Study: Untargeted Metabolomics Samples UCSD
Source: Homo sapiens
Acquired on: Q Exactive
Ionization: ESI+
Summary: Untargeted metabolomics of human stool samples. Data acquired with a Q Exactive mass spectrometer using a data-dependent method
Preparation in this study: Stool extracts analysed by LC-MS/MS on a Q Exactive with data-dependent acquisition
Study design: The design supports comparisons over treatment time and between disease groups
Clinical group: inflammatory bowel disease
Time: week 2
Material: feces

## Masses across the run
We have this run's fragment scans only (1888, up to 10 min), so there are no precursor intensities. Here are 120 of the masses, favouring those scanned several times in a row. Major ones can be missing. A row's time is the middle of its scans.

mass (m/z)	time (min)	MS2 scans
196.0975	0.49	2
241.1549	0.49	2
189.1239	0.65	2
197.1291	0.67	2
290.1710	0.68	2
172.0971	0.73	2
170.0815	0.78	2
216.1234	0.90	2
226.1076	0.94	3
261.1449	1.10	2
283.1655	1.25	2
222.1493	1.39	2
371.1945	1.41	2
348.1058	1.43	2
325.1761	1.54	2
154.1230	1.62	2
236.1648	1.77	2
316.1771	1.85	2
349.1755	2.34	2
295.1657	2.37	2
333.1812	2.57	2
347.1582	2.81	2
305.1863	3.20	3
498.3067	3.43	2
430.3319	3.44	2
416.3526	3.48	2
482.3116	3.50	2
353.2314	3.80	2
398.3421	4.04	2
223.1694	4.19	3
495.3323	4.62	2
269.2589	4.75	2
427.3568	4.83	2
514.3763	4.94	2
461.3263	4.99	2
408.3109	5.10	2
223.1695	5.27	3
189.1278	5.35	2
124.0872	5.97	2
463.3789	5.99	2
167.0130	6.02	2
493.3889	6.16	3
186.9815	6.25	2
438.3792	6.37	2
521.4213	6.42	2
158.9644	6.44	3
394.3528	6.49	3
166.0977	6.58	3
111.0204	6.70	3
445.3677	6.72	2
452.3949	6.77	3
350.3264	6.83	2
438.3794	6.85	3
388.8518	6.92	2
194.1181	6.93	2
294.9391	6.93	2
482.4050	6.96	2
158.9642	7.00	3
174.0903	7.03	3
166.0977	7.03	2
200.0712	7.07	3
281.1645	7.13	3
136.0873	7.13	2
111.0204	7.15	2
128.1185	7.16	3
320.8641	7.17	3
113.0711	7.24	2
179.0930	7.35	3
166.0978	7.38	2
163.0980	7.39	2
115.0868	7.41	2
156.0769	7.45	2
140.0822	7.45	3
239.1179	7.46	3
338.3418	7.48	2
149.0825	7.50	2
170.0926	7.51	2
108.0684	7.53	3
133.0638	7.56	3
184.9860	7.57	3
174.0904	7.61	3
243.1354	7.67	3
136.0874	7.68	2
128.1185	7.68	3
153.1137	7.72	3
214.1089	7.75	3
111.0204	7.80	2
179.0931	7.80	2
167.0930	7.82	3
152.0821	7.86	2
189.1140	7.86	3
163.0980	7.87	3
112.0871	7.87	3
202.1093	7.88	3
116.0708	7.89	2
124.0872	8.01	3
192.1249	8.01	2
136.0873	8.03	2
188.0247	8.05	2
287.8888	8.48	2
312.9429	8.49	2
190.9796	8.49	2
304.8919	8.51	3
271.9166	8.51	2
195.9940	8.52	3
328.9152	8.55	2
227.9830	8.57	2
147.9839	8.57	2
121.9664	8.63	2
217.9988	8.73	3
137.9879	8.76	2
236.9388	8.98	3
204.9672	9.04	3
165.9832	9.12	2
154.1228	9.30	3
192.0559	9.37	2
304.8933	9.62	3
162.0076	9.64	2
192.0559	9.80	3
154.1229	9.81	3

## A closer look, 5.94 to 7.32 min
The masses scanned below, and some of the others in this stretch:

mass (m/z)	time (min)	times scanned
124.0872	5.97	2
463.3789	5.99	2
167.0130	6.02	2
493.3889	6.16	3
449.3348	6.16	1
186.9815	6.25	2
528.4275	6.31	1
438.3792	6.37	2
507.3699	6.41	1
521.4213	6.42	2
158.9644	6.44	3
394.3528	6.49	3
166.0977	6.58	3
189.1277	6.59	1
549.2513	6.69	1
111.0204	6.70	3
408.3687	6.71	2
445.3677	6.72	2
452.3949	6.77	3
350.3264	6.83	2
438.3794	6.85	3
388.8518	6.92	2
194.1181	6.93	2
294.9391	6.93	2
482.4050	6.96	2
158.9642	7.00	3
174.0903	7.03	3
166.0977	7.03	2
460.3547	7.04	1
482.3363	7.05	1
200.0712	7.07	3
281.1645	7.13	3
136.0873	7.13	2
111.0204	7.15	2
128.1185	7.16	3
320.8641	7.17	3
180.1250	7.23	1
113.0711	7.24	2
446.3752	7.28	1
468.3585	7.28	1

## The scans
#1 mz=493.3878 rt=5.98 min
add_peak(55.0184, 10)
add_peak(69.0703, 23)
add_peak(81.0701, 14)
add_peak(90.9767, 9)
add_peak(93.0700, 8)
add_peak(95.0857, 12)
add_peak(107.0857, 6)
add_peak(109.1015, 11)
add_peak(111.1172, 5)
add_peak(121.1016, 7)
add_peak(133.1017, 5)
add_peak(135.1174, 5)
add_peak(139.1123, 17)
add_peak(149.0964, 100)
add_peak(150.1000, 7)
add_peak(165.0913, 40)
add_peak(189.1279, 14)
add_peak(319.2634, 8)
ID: By mass alone: 149.0964 C10H13O+, 139.1123 C9H15O+, 135.1174 C10H15+, 133.1017 C10H13+, 121.1016 C9H13+, 111.1172 C8H15+, 109.1015 C8H13+, 107.0857 C8H11+, 95.0857 C7H11+, 93.0700 C7H9+, 81.0701 C6H9+, 69.0703 C5H9+, 55.0184 C3H3O+. Tentative formulas, best first: C30H53O5+ 0.36. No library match. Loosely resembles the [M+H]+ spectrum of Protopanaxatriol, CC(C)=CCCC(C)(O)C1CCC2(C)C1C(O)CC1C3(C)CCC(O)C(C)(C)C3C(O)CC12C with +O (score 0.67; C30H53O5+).

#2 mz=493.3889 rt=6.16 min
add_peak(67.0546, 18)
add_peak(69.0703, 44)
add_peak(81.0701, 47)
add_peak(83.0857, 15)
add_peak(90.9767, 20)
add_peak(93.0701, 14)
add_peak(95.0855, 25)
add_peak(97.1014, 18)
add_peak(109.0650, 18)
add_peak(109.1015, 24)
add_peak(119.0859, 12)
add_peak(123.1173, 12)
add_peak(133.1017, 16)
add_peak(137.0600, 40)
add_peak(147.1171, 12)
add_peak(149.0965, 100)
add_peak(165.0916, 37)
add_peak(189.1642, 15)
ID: Level 4: C30H53O5+.
Peak formulas, by exact mass: 67.0546: C5H7+; 69.0703: C5H9+; 81.0701: C6H9+; 83.0857: C6H11+; 93.0701: C7H9+; 95.0855: C7H11+; 97.1014: C7H13+; 109.0650: C7H9O+; 109.1015: C8H13+; 119.0859: C9H11+; 123.1173: C9H15+; 133.1017: C10H13+; 137.0600: C8H9O2+; 147.1171: C11H15+; 149.0965: C10H13O+; 165.0916: C10H13O2+; 189.1642: C14H21+

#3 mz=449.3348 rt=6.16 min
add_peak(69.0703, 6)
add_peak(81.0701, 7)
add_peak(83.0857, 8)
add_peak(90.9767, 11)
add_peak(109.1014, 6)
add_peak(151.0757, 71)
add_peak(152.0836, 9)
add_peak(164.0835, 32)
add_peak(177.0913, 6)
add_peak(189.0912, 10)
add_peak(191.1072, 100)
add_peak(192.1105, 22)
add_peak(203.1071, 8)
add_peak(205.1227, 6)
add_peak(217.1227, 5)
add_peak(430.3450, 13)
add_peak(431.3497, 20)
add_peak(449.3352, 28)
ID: By mass alone: 109.1014 C8H13+, 83.0857 C6H11+, 81.0701 C6H9+, 69.0703 C5H9+. No confident formula. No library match.

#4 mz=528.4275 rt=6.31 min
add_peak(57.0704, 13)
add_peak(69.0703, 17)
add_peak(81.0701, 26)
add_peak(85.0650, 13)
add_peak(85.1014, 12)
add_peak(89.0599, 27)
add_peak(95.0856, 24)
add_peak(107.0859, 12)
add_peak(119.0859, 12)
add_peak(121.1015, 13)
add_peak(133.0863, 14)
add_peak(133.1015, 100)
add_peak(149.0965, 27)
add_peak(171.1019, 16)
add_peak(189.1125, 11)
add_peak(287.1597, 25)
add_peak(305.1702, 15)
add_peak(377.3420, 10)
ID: Tentative formulas, best first: C30H58NO6+ 0.59. Under C30H58NO6+: fragment formulas: 377.3420 C25H45O2+, 189.1125 C9H17O4+, 171.1019 C9H15O3+, 149.0965 C10H13O+, 133.1015 C10H13+, 121.1015 C9H13+, 119.0859 C9H11+, 107.0859 C8H11+, 95.0856 C7H11+, 85.1014 C6H13+, 85.0650 C5H9O+, 81.0701 C6H9+, 69.0703 C5H9+, 57.0704 C4H9+. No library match.

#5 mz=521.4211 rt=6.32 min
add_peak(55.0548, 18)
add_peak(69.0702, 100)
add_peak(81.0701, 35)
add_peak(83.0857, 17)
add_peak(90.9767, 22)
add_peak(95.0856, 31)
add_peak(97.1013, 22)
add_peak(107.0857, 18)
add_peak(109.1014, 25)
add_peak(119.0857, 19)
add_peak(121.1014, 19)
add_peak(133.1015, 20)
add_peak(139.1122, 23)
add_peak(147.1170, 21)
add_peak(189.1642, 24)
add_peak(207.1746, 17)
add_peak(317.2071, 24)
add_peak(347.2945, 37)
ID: Ion formula C32H57O5+; adduct and structure open. Confidence 0.93.
Peak formulas, by exact mass: 55.0548: C4H7+; 69.0702: C5H9+; 81.0701: C6H9+; 83.0857: C6H11+; 95.0856: C7H11+; 97.1013: C7H13+; 107.0857: C8H11+; 109.1014: C8H13+; 119.0857: C9H11+; 121.1014: C9H13+; 133.1015: C10H13+; 139.1122: C9H15O+; 147.1170: C11H15+; 189.1642: C14H21+; 207.1746: C14H23O+; 347.2945: C23H39O2+

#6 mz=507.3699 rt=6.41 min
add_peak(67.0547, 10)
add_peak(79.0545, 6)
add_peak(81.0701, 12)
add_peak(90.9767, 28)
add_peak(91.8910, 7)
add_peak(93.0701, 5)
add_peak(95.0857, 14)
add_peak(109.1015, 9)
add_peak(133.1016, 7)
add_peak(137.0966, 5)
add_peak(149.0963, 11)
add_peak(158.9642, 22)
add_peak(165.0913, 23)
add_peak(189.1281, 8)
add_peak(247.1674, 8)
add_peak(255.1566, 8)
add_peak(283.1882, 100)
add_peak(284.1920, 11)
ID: By mass alone: 149.0963 C10H13O+, 137.0966 C9H13O+, 133.1016 C10H13+, 109.1015 C8H13+, 95.0857 C7H11+, 93.0701 C7H9+, 81.0701 C6H9+, 79.0545 C6H7+, 67.0547 C5H7+. No confident formula. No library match.

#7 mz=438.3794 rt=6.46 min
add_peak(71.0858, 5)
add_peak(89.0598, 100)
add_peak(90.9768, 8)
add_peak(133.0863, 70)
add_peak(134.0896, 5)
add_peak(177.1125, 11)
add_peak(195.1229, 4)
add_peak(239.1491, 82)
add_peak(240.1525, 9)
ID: C23H52NO6+; most likely C23H48O6 as [M+NH4]+. No structure assigned. Confidence 0.94. Likely class: Organooxygen compounds.
Peak formulas, by exact mass: 71.0858: C5H11+; 195.1229: C8H19O5+; 239.1491: C10H23O6+
Candidates for C23H48O6 [M+NH4]+, with the chance of each: 2-[2-[2-[2-(2-tridecoxyethoxy)ethoxy]ethoxy]ethoxy]ethanol, CCCCCCCCCCCCCOCCOCCOCCOCCOCCO: 0.22; CCCCCCCCCCCC(C)OCCOCCOCCOCCOCCO (in silico): 0.05; something else: 0.73

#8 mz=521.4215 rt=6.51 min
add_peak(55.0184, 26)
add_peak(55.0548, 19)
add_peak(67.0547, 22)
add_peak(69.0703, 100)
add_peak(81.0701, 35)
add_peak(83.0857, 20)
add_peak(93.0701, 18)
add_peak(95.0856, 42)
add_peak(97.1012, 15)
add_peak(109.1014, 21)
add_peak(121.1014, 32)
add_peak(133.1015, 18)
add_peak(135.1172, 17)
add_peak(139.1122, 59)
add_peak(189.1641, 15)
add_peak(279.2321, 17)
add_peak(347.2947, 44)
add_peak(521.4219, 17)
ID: C32H57O5+; most likely C32H56O5 as [M+H]+. No structure assigned. Confidence 0.71.
Peak formulas, by exact mass: 55.0184: C3H3O+; 55.0548: C4H7+; 67.0547: C5H7+; 69.0703: C5H9+; 81.0701: C6H9+; 83.0857: C6H11+; 93.0701: C7H9+; 95.0856: C7H11+; 97.1012: C7H13+; 109.1014: C8H13+; 121.1014: C9H13+; 133.1015: C10H13+; 135.1172: C10H15+; 139.1122: C9H15O+; 189.1641: C14H21+; 279.2321: C18H31O2+; 347.2947: C23H39O2+; 521.4219: precursor

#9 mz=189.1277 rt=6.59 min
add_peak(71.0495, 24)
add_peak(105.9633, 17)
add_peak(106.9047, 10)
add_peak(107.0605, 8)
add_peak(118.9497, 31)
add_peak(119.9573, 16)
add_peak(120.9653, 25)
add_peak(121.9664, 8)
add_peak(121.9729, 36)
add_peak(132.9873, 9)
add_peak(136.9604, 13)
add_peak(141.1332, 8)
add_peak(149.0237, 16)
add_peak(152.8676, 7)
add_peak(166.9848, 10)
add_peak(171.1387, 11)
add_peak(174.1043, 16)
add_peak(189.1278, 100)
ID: By mass alone: 71.0495 C4H7O+. No confident formula. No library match.

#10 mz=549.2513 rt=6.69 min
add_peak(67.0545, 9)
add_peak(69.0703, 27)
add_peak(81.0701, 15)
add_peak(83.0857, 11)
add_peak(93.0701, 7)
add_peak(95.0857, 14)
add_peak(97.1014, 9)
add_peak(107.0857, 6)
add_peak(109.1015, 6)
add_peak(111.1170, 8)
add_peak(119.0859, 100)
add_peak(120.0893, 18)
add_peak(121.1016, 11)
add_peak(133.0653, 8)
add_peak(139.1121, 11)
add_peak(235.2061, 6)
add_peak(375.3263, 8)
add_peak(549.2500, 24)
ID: Tentative formulas, best first: C20H41N2O15+ 0.85. Under C20H41N2O15+: fragment formulas: 235.2061 C16H27O+, 139.1121 C9H15O+, 133.0653 C9H9O+, 121.1016 C9H13+, 119.0859 C9H11+, 111.1170 C8H15+, 109.1015 C8H13+, 107.0857 C8H11+, 97.1014 C7H13+, 95.0857 C7H11+, 93.0701 C7H9+, 83.0857 C6H11+, 81.0701 C6H9+, 69.0703 C5H9+, 67.0545 C5H7+. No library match.

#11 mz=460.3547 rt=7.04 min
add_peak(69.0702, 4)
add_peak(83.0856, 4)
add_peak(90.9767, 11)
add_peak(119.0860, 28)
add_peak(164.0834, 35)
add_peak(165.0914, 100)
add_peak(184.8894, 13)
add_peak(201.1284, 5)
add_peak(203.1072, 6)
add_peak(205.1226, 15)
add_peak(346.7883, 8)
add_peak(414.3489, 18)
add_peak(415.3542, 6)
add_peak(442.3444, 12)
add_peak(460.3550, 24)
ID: Mass differences fit H2O to 442.3444, CH2O2 to 414.3489. Tentative formulas, best first: C27H46N3O3+ 0.52; C25H51NO4P+ 0.35. The first would be C27H45N3O3 as [M+H]+. Under C27H46N3O3+: fragment formulas: 442.3444 C27H44N3O2+, 414.3489 C26H44N3O+, 205.1226 C13H17O2+, 203.1072 C13H15O2+, 201.1284 C14H17O+, 165.0914 C10H13O2+, 119.0860 C9H11+, 83.0856 C6H11+, 69.0702 C5H9+. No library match.

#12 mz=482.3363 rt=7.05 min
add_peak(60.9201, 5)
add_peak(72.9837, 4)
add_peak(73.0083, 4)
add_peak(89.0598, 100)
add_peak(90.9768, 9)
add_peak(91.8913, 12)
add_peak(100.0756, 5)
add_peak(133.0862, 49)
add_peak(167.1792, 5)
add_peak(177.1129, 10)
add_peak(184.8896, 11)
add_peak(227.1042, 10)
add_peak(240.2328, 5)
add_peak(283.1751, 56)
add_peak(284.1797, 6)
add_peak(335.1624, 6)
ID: By mass alone: 133.0862 C6H13O3+, 100.0756 C5H10NO+, 89.0598 C4H9O2+. Often a marker: 133.0862 (polyethylene glycol unit), 89.0598 (polyethylene glycol unit); isomers are possible. No confident formula. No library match.

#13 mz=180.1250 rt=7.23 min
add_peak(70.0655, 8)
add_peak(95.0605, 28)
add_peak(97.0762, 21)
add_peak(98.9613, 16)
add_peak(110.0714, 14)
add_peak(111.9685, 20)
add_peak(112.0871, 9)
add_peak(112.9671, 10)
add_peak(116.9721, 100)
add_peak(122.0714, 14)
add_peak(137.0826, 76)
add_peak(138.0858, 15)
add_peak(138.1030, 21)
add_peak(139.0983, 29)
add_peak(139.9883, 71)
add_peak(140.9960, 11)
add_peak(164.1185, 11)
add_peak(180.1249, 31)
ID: Best ion formula, uncertain: C8H14N5+. Some main peaks are unassigned, so the spectrum may be mixed.

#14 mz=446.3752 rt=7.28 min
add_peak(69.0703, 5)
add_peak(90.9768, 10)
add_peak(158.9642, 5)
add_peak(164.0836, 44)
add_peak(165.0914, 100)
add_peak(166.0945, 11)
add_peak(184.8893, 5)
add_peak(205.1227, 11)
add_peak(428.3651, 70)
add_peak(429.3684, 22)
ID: Mass differences fit H2O to 428.3651. Tentative formulas, best first: C27H48N3O2+ 0.84. The first would be C27H47N3O2 as [M+H]+. Under C27H48N3O2+: assigned product ions: 428.3651 C27H46N3O+, 205.1227 C13H17O2+, 165.0914 C10H13O2+, 69.0703 C5H9+. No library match.

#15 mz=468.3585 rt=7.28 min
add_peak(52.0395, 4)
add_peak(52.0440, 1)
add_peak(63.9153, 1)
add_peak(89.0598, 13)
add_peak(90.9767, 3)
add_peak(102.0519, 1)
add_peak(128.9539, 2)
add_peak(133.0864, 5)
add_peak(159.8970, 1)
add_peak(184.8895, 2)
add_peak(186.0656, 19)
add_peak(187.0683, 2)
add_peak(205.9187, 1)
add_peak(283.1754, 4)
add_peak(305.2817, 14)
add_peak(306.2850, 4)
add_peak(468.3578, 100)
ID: By mass alone: 133.0864 C6H13O3+, 89.0598 C4H9O2+. Often a marker: 133.0864 (polyethylene glycol unit), 89.0598 (polyethylene glycol unit); isomers are possible. No confident formula. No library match.

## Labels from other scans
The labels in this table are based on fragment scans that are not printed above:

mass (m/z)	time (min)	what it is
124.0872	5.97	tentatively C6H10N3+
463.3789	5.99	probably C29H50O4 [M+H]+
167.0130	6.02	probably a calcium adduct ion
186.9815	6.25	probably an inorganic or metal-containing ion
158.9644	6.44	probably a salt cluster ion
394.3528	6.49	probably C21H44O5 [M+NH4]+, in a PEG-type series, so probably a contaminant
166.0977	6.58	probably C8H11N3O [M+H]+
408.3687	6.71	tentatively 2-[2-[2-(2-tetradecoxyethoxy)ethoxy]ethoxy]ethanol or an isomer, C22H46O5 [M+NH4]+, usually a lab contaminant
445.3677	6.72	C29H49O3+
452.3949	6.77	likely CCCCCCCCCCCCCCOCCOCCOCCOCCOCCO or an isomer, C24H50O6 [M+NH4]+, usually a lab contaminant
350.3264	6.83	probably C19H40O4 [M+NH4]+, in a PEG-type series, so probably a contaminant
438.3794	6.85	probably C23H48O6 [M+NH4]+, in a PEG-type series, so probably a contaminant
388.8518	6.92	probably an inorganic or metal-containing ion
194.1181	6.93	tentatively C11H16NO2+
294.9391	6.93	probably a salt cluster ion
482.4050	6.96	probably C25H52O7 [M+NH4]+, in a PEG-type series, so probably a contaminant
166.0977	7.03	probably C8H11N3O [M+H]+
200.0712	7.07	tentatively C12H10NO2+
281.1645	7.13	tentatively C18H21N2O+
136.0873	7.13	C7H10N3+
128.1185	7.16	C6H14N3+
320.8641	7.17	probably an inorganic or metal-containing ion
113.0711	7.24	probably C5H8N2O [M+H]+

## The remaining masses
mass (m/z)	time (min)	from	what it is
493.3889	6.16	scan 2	C30H53O5+
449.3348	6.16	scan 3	unassigned
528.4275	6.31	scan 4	unassigned
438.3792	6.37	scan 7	probably C23H48O6 [M+NH4]+, in a PEG-type series, so probably a contaminant
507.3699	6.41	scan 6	unassigned
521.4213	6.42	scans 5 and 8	probably C32H56O5 [M+H]+
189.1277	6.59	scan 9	unassigned
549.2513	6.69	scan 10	unassigned
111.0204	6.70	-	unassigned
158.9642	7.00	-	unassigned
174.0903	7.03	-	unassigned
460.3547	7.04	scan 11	unassigned
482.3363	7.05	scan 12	unassigned
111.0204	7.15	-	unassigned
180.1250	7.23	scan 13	tentatively C8H14N5+ (the spectrum may be mixed)
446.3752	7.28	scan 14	unassigned
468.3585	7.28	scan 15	unassigned